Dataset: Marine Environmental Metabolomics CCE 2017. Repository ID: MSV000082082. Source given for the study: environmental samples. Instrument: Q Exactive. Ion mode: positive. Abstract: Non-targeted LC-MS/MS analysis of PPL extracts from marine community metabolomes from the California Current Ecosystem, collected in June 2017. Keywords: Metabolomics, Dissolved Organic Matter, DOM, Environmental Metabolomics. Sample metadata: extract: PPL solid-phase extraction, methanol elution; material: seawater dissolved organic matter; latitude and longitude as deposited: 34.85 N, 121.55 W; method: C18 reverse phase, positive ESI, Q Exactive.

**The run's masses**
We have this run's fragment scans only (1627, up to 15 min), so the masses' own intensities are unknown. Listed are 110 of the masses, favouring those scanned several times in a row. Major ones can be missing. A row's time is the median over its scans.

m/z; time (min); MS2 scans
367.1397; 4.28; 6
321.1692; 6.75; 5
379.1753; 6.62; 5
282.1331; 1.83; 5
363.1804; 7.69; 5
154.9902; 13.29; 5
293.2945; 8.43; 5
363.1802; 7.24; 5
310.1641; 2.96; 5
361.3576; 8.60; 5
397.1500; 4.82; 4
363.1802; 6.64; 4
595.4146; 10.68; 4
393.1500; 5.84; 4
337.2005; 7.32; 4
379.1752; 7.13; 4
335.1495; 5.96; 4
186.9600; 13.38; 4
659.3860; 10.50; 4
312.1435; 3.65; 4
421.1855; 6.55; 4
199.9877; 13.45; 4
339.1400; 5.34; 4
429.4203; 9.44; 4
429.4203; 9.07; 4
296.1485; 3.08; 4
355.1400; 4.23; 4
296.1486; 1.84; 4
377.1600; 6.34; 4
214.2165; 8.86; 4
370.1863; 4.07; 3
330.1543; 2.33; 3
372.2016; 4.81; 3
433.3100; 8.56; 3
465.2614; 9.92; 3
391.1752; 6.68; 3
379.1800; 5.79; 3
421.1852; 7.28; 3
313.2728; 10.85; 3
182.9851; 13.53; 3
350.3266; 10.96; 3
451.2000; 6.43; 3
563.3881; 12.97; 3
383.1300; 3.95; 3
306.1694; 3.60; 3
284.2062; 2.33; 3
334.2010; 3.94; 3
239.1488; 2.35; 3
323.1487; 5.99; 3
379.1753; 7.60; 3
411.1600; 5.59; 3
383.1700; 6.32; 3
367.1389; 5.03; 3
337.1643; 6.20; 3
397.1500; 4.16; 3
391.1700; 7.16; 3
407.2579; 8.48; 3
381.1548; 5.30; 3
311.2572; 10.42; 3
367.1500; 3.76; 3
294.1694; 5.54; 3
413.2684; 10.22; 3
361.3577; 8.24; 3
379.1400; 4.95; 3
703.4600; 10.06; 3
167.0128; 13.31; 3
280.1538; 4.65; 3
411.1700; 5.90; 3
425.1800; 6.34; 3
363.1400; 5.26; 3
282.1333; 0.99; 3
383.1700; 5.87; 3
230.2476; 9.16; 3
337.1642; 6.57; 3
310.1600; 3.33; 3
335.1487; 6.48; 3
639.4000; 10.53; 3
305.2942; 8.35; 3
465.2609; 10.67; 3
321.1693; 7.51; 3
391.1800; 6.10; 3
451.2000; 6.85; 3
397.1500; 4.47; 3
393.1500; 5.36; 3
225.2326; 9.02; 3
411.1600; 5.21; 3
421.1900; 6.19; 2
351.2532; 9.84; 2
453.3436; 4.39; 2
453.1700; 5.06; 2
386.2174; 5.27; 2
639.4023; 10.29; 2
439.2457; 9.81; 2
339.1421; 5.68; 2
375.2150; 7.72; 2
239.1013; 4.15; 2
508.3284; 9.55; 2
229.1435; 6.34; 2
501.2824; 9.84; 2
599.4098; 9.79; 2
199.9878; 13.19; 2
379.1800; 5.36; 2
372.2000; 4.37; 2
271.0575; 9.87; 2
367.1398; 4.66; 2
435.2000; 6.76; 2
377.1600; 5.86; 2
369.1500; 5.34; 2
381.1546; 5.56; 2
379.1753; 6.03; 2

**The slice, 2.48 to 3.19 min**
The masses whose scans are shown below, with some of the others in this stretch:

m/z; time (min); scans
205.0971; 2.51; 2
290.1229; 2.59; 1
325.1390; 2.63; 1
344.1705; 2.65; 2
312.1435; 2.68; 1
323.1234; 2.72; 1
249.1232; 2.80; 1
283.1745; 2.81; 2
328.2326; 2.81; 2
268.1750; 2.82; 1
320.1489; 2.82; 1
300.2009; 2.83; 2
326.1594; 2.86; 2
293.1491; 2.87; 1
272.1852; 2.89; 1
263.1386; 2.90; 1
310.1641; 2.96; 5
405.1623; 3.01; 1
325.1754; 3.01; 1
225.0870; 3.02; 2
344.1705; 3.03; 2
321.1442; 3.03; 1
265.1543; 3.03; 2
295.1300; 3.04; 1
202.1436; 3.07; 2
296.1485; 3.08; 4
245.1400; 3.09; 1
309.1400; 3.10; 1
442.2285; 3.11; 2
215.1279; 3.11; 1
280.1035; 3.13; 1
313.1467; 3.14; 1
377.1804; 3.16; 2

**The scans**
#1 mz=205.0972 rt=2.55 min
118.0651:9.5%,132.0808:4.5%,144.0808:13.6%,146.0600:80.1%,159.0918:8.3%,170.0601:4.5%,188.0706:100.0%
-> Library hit: Tryptophan; C11H12N2O2; [M+H]+; [nH]1cc(CC(N)C(=O)O)c2ccccc12. The isomer O=C(O)CNCc1c[nH]c2ccccc12 fits about as well. (Organoheterocyclic compounds / Indoles and derivatives).
Fragment ions:
118.0651 C8H8N+ (C3H5NO2 lost)
132.0808 C9H10N+ (C2H3NO2 lost)
144.0808 C10H10N+ (CH3NO2 lost)
146.0600 C9H8NO+ (C2H5NO lost)
159.0918 C10H11N2+ (CH2O2 lost)
170.0601 C11H8NO+ (H2O + NH3 lost)
188.0706 C11H10NO2+ (NH3 lost)

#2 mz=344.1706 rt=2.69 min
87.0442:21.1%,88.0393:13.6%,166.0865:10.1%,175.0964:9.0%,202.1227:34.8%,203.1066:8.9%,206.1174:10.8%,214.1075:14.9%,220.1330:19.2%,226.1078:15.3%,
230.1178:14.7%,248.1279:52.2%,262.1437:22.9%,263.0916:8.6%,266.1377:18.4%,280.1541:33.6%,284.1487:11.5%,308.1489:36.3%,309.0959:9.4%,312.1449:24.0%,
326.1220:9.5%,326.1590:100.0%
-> The ion is C16H26NO7+.
Fragment ions:
87.0442 C4H7O2+
88.0393 C3H6NO2+
166.0865 C9H12NO2+ (C7H14O5 lost)
175.0964 C8H15O4+ (C8H11NO3 lost)
202.1227 C13H16NO+
203.1066 C13H15O2+
206.1174 C12H16NO2+ (C4H10O5 lost)
214.1075 C10H16NO4+ (C6H10O3 lost)
220.1330 C13H18NO2+ (C3H8O5 lost)
226.1078 C11H16NO4+ (C5H10O3 lost)
230.1178 C14H16NO2+
248.1279 C14H18NO3+
262.1437 C15H20NO3+
263.0916 C14H15O5+
280.1541 C15H22NO4+ (CH2O2 + H2O lost)
284.1487 C14H22NO5+ (C2H4O2 lost)
308.1489 C16H22NO5+ (2 H2O lost)
312.1449 C15H22NO6+ (CH4O lost)
326.1590 C16H24NO6+ (H2O lost)

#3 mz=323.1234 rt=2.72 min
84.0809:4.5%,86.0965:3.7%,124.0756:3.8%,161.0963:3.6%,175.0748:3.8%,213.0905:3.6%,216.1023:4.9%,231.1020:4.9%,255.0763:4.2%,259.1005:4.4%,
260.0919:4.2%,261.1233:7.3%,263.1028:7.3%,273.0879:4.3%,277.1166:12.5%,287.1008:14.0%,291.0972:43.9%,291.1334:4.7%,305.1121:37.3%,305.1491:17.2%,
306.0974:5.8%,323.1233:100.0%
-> The ion is C15H19N2O6+.

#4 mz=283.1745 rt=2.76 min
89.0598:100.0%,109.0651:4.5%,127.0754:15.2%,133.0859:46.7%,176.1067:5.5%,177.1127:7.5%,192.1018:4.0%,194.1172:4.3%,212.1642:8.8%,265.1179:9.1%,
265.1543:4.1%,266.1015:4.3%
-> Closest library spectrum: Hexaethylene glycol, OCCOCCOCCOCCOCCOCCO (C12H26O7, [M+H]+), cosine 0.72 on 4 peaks; too weak to name it. Formula candidates: C12H27O7+ 0.50. Small ions: 133.0859 C6H13O3+, 127.0754 C7H11O2+, 89.0598 C4H9O2+. Commonly read as 133.0859 (polyethylene glycol unit), 89.0598 (polyethylene glycol unit), though other structures fit.

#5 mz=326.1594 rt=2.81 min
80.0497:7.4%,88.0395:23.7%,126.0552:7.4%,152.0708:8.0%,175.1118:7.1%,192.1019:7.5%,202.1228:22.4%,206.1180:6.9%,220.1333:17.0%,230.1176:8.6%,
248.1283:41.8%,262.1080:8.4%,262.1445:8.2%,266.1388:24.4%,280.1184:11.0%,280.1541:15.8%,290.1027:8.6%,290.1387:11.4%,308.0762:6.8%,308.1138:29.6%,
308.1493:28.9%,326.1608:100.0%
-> Ion C16H24NO6+, likely [M+H]+ of C16H23NO6; structure open. Class: Carboxylic acids and derivatives.
Fragment ions:
80.0497 C5H6N+
88.0395 C3H6NO2+
126.0552 C6H8NO2+
152.0708 C8H10NO2+ (C8H14O4 lost)
175.1118 C12H15O+ (C4H9NO5 lost)
192.1019 C11H14NO2+ (C5H10O4 lost)
202.1228 C13H16NO+ (C3H8O5 lost)
206.1180 C12H16NO2+ (C4H8O4 lost)
220.1333 C13H18NO2+ (C3H6O4 lost)
230.1176 C14H16NO2+
248.1283 C14H18NO3+ (C2H6O3 lost)
262.1080 C14H16NO4+
262.1445 C15H20NO3+ (CH2O2 + H2O lost)
266.1388 C14H20NO4+ (C2H4O2 lost)
280.1184 C14H18NO5+ (C2H6O lost)
280.1541 C15H22NO4+ (CH2O2 lost)
290.1387 C16H20NO4+ (2 H2O lost)
308.1493 C16H22NO5+ (H2O lost)
326.1608 precursor

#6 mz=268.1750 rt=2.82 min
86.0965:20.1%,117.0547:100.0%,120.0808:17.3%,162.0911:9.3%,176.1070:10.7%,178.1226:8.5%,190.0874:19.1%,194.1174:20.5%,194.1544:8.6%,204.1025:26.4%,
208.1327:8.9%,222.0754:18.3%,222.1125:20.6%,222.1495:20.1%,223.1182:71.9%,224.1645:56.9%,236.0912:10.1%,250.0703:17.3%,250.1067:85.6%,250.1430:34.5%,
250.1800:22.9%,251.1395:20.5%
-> Mass differences fit C2H7N to 223.1182. Small ions: 86.0965 C5H12N+. Commonly read as 86.0965 (leucine or isoleucine immonium), though other structures fit.

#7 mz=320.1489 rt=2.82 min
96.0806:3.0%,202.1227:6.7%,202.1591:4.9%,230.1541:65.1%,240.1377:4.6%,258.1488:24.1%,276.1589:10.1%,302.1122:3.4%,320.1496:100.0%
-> Ion C17H22NO5+, likely [M+H]+ of C17H21NO5; structure open.
Fragment ions:
96.0806 C6H10N+
202.1227 C13H16NO+ (C4H6O4 lost)
202.1591 C14H20N+ (C3H2O5 lost)
230.1541 C15H20NO+ (C2H2O4 lost)
240.1377 C16H18NO+ (CH4O4 lost)
258.1488 C16H20NO2+ (CH2O3 lost)
276.1589 C16H22NO3+ (CO2 lost)
320.1496 precursor

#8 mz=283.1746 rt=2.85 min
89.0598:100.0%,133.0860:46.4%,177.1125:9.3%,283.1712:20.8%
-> Level 2: Hexaethylene glycol | C12H26O7 | [M+H]+ | OCCOCCOCCOCCOCCOCCO. Belongs to Organic oxygen compounds / Organooxygen compounds.
Fragment ions:
89.0598 C4H9O2+ (C8H18O5 lost)
133.0860 C6H13O3+ (C6H14O4 lost)
177.1125 C8H17O4+ (C4H10O3 lost)

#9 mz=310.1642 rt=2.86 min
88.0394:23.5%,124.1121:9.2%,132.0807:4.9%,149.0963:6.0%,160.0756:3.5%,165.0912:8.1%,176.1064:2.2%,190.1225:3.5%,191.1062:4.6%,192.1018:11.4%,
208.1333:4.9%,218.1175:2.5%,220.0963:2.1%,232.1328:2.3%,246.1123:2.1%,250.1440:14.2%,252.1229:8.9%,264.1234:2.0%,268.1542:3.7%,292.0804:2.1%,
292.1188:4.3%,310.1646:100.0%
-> The ion is C16H24NO5+.
Fragment ions:
88.0394 C3H6NO2+
124.1121 C8H14N+ (C8H10O5 lost)
132.0807 C9H10N+ (C7H14O5 lost)
149.0963 C10H13O+ (C6H11NO4 lost)
160.0756 C10H10NO+ (C6H14O4 lost)
165.0912 C10H13O2+ (C6H11NO3 lost)
176.1064 C11H14NO+ (C5H10O4 lost)
190.1225 C12H16NO+ (C4H8O4 lost)
191.1062 C12H15O2+ (C4H9NO3 lost)
192.1018 C11H14NO2+ (C5H10O3 lost)
208.1333 C12H18NO2+ (C4H6O3 lost)
218.1175 C13H16NO2+ (C3H8O3 lost)
220.0963 C12H14NO3+ (C4H10O2 lost)
232.1328 C14H18NO2+ (C2H6O3 lost)
246.1123 C14H16NO3+
250.1440 C14H20NO3+ (C2H4O2 lost)
252.1229 C13H18NO4+ (C3H6O lost)
264.1234 C14H18NO4+ (C2H6O lost)
268.1542 C14H22NO4+ (C2H2O lost)
310.1646 precursor

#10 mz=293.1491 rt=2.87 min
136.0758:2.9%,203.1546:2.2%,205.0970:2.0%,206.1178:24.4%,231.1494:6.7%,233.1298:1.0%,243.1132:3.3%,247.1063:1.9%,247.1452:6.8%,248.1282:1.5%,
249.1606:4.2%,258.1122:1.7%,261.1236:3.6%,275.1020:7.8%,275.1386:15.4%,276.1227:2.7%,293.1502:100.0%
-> The ion is C15H21N2O4+.
Fragment ions:
136.0758 C8H10NO+ (C7H11NO3 lost)
203.1546 C13H19N2+ (C2H2O4 lost)
205.0970 C11H13N2O2+ (C4H8O2 lost)
206.1178 C12H16NO2+ (C3H5NO2 lost)
231.1494 C14H19N2O+ (CH2O3 lost)
243.1132 C14H15N2O2+
248.1282 C14H18NO3+ (CH3NO lost)
249.1606 C14H21N2O2+ (CO2 lost)
258.1122 C15H16NO3+ (H2O + NH3 lost)
261.1236 C14H17N2O3+ (CH4O lost)
275.1386 C15H19N2O3+ (H2O lost)
276.1227 C15H18NO4+ (NH3 lost)
293.1502 precursor
Structure candidates for C15H20N2O4 [M+H]+, most likely first:
Epiderstatin, CC1CC(C)C(O)=NC1=CC(=O)CC1CC(=O)N=C(O)C1: 0.06
Bripiodionen, CC(C)C1OC(=C2C(=O)C(CC(N)=O)N=C2O)C=CC1C: 0.05
something else: 0.89

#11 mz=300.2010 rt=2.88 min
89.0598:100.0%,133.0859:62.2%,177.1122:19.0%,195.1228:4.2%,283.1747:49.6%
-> Appears at about the same time as scan 8, and together they fit one molecule, C12H26O7, as [M+H]+ there and [M+NH4]+ here. [M+NH4]+ of C12H26O7: Hexaethylene glycol, OCCOCCOCCOCCOCCOCCO. Class: Organooxygen compounds.
Fragment ions:
89.0598 C4H9O2+
133.0859 C6H13O3+
195.1228 C8H19O5+ (C4H11NO2 lost)
283.1747 C12H27O7+ (NH3 lost)
Structure candidates for C12H26O7 [M+NH4]+, most likely first:
Hexaethylene glycol, OCCOCCOCCOCCOCCOCCO: 0.95
something else: 0.05

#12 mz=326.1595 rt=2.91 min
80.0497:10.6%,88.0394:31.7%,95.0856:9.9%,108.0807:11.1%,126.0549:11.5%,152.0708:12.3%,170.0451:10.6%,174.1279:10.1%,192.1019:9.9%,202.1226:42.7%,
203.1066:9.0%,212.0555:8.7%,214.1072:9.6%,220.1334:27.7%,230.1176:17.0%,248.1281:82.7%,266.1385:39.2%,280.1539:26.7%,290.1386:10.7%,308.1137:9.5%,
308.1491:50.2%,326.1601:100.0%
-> Ion C16H24NO6+, likely [M+H]+ of C16H23NO6; structure open. Class: Carboxylic acids and derivatives.
Fragment ions:
80.0497 C5H6N+
88.0394 C3H6NO2+
95.0856 C7H11+
108.0807 C7H10N+
126.0549 C6H8NO2+
152.0708 C8H10NO2+ (C8H14O4 lost)
170.0451 C7H8NO4+ (C9H16O2 lost)
174.1279 C12H16N+ (C4H8O6 lost)
192.1019 C11H14NO2+ (C5H10O4 lost)
202.1226 C13H16NO+ (C3H8O5 lost)
203.1066 C13H15O2+ (C3H9NO4 lost)
212.0555 C9H10NO5+ (C7H14O lost)
214.1072 C10H16NO4+ (C6H8O2 lost)
220.1334 C13H18NO2+ (C3H6O4 lost)
230.1176 C14H16NO2+
248.1281 C14H18NO3+ (C2H6O3 lost)
266.1385 C14H20NO4+ (C2H4O2 lost)
280.1539 C15H22NO4+ (CH2O2 lost)
290.1386 C16H20NO4+ (2 H2O lost)
308.1491 C16H22NO5+ (H2O lost)
326.1601 precursor

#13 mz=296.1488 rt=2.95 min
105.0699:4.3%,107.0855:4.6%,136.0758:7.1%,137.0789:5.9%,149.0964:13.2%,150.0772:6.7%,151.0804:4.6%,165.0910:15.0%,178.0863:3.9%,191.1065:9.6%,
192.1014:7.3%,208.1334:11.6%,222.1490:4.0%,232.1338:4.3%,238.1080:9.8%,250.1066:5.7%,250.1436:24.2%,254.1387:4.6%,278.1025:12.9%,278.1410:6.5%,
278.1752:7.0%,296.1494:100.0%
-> Ion C15H22NO5+, likely [M+H]+ of C15H21NO5; structure open.
Fragment ions:
105.0699 C8H9+ (C7H13NO5 lost)
107.0855 C8H11+ (C7H11NO5 lost)
136.0758 C8H10NO+ (C7H12O4 lost)
149.0964 C10H13O+ (C5H9NO4 lost)
165.0910 C10H13O2+ (C5H9NO3 lost)
178.0863 C10H12NO2+ (C5H10O3 lost)
191.1065 C12H15O2+ (C3H7NO3 lost)
192.1014 C11H14NO2+ (C4H8O3 lost)
208.1334 C12H18NO2+ (C3H4O3 lost)
222.1490 C13H20NO2+ (C2H2O3 lost)
232.1338 C14H18NO2+ (CH2O2 + H2O lost)
238.1080 C12H16NO4+ (C3H6O lost)
250.1066 C13H16NO4+ (C2H6O lost)
250.1436 C14H20NO3+ (CH2O2 lost)
254.1387 C13H20NO4+ (C2H2O lost)
296.1494 precursor

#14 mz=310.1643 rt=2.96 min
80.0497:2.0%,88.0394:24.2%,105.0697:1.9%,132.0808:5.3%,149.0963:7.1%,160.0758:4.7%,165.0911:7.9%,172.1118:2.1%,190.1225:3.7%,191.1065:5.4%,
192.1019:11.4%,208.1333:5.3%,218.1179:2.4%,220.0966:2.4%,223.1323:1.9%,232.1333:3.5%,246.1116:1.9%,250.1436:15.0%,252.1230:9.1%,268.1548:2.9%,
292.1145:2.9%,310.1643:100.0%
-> The ion is C16H24NO5+.
Fragment ions:
80.0497 C5H6N+
88.0394 C3H6NO2+
105.0697 C8H9+
132.0808 C9H10N+ (C7H14O5 lost)
149.0963 C10H13O+ (C6H11NO4 lost)
160.0758 C10H10NO+ (C6H14O4 lost)
165.0911 C10H13O2+ (C6H11NO3 lost)
172.1118 C12H14N+ (C4H10O5 lost)
190.1225 C12H16NO+ (C4H8O4 lost)
191.1065 C12H15O2+ (C4H9NO3 lost)
192.1019 C11H14NO2+ (C5H10O3 lost)
208.1333 C12H18NO2+ (C4H6O3 lost)
218.1179 C13H16NO2+ (C3H8O3 lost)
220.0966 C12H14NO3+ (C4H10O2 lost)
223.1323 C13H19O3+ (C3H5NO2 lost)
232.1333 C14H18NO2+ (C2H6O3 lost)
250.1436 C14H20NO3+ (C2H4O2 lost)
252.1230 C13H18NO4+ (C3H6O lost)
268.1548 C14H22NO4+ (C2H2O lost)
310.1643 precursor

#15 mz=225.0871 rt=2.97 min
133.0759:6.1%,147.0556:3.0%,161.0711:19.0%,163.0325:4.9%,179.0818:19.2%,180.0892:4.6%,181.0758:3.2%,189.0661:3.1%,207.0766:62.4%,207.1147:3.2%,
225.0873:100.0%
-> Ion C10H13N2O4+, likely [M+H]+ of C10H12N2O4; structure open.
Fragment ions:
133.0759 C8H9N2+ (C2H4O4 lost)
147.0556 C8H7N2O+ (C2H6O3 lost)
161.0711 C9H9N2O+ (CH2O2 + H2O lost)
179.0818 C9H11N2O2+ (CH2O2 lost)
189.0661 C10H9N2O2+ (2 H2O lost)
207.0766 C10H11N2O3+ (H2O lost)
225.0873 precursor
Structure candidates for C10H12N2O4 [M+H]+, most likely first:
3-[5-(2-carboxyethyl)pyrazin-2-yl]propanoic acid, O=C(O)CCc1cnc(CCC(=O)O)cn1: 0.23
something else: 0.77

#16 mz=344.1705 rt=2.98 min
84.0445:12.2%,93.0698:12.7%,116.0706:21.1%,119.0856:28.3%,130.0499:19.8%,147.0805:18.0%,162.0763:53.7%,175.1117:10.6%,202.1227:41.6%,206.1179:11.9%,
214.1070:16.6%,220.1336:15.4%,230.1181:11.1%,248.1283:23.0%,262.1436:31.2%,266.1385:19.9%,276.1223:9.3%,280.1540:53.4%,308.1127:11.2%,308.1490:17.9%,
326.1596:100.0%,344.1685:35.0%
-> The ion is C16H26NO7+.
Fragment ions:
84.0445 C4H6NO+
93.0698 C7H9+
116.0706 C5H10NO2+
119.0856 C9H11+
130.0499 C5H8NO3+
147.0805 C10H11O+ (C6H15NO6 lost)
162.0763 C6H12NO4+ (C10H14O3 lost)
175.1117 C12H15O+ (C4H11NO6 lost)
202.1227 C13H16NO+
206.1179 C12H16NO2+ (C4H10O5 lost)
214.1070 C10H16NO4+ (C6H10O3 lost)
220.1336 C13H18NO2+ (C3H8O5 lost)
230.1181 C14H16NO2+
248.1283 C14H18NO3+
262.1436 C15H20NO3+
266.1385 C14H20NO4+ (C2H6O3 lost)
276.1223 C15H18NO4+
280.1540 C15H22NO4+ (CH2O2 + H2O lost)
308.1490 C16H22NO5+ (2 H2O lost)
326.1596 C16H24NO6+ (H2O lost)
344.1685 precursor

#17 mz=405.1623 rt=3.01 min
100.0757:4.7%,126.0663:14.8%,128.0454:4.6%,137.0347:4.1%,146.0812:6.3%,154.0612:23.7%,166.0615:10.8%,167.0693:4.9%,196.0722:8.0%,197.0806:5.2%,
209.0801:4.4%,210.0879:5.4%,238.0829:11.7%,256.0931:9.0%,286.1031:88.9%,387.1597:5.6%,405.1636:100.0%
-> Small ions: 154.0612 C6H8N3O2+, 146.0812 C6H12NO3+, 126.0663 C5H8N3O+, 100.0757 C5H10NO+.

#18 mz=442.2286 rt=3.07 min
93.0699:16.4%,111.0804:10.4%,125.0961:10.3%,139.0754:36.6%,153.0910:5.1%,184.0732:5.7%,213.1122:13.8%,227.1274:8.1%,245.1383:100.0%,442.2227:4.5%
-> Ion C18H36NO11+, likely [M+NH4]+ of C18H32O11; structure open.
Fragment ions:
93.0699 C7H9+
111.0804 C7H11O+
125.0961 C8H13O+
139.0754 C8H11O2+
153.0910 C9H13O2+
213.1122 C11H17O4+
227.1274 C12H19O4+
245.1383 C12H21O5+ (C6H15NO6 lost)

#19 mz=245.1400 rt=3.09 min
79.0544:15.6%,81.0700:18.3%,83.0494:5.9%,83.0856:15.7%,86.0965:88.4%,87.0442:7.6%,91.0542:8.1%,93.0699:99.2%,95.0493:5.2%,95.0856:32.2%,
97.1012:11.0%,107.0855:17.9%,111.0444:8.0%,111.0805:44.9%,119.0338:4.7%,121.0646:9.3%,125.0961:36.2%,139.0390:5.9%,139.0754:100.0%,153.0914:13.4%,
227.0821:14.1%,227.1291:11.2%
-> Mass differences fit H2O to 227.1291. Small ions: 153.0914 C9H13O2+, 125.0961 C8H13O+, 111.0805 C7H11O+, 111.0444 C6H7O2+, 107.0855 C8H11+, 97.1012 C7H13+, 95.0856 C7H11+, 95.0493 C6H7O+, 93.0699 C7H9+, 87.0442 C4H7O2+, 86.0965 C5H12N+, 83.0856 C6H11+, 83.0494 C5H7O+, 81.0700 C6H9+, 79.0544 C6H7+. Commonly read as 86.0965 (leucine or isoleucine immonium), though other structures fit.

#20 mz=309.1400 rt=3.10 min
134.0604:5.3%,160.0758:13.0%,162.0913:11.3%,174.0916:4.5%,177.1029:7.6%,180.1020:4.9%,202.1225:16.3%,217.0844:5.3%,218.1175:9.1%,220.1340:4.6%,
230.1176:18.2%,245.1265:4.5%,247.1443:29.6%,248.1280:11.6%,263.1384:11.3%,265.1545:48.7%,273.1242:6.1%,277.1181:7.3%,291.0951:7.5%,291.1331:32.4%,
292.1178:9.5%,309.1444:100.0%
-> Reads as calcium adduct ion (CaC10H27N3O3S+).

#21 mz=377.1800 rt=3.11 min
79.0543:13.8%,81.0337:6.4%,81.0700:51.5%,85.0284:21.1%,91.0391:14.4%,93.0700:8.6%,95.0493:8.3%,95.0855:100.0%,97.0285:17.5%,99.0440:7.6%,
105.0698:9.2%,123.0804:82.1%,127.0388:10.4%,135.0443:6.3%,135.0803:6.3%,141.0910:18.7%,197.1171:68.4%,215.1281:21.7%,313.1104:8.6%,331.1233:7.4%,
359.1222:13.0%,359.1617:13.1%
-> Formula candidates: C17H29O9+ 0.73. Under C17H29O9+: assigned ions: 215.1281 C11H19O4+, 197.1171 C11H17O3+, 141.0910 C8H13O2+, 135.0803 C9H11O+, 135.0443 C8H7O2+, 127.0388 C6H7O3+, 123.0804 C8H11O+, 105.0698 C8H9+, 99.0440 C5H7O2+, 97.0285 C5H5O2+, 95.0855 C7H11+, 95.0493 C6H7O+, 93.0700 C7H9+, 91.0391 C3H7O3+, 85.0284 C4H5O2+, 81.0700 C6H9+, 81.0337 C5H5O+, 79.0543 C6H7+. Mass differences fit C6H10O5 to 215.1281, C6H12O6 to 197.1171.

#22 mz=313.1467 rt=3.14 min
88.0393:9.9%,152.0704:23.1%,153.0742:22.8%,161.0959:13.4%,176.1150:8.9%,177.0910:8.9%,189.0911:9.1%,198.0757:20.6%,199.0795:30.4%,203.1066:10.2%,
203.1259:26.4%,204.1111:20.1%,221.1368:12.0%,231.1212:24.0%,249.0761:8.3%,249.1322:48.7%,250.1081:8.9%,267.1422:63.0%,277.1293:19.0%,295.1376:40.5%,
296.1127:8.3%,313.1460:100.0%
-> Mass differences fit CH2O2 to 267.1422. Small ions: 88.0393 C3H6NO2+.

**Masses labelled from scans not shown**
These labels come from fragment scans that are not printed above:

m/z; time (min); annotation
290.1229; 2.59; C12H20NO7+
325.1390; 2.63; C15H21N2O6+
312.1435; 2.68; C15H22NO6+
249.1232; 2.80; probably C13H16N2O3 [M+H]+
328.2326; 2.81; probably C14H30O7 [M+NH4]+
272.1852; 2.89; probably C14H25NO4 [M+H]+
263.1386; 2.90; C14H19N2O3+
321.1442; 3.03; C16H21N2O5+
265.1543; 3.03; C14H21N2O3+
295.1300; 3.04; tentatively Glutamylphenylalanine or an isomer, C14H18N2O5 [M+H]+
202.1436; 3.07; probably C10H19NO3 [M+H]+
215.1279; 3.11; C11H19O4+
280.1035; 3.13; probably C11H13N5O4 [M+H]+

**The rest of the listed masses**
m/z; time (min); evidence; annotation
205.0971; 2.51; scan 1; putatively Tryptophan or an isomer, C11H12N2O2 [M+H]+
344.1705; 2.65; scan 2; C16H26NO7+
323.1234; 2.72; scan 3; probably C15H19N2O6+
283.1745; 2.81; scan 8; putatively Hexaethylene glycol, C12H26O7 [M+H]+, usually a lab contaminant
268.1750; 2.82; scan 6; unknown
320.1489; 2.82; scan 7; probably C17H21NO5 [M+H]+
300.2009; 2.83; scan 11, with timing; probably [M+NH4]+ of the molecule that gives 283.1745 (putatively Hexaethylene glycol), usually a lab contaminant
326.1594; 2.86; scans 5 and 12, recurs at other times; probably C16H23NO6 [M+H]+ (perhaps background, or a peak's tail)
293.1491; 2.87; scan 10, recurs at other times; C15H21N2O4+ (perhaps background, or a peak's tail)
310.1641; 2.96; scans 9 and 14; C16H24NO5+
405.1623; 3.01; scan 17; unknown
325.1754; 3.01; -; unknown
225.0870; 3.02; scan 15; probably C10H12N2O4 [M+H]+
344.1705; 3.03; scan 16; C16H26NO7+
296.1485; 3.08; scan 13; probably C15H21NO5 [M+H]+
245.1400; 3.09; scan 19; unknown
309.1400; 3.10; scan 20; probably a calcium adduct ion
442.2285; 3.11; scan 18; probably C18H32O11 [M+NH4]+
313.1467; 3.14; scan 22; unknown
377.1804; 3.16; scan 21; unknown

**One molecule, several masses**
- At 2.81 min, 2 masses probably come from one molecule, putatively Hexaethylene glycol (C12H26O7), usually a lab contaminant: 283.1745 [M+H]+ and 300.2009 [M+NH4]+.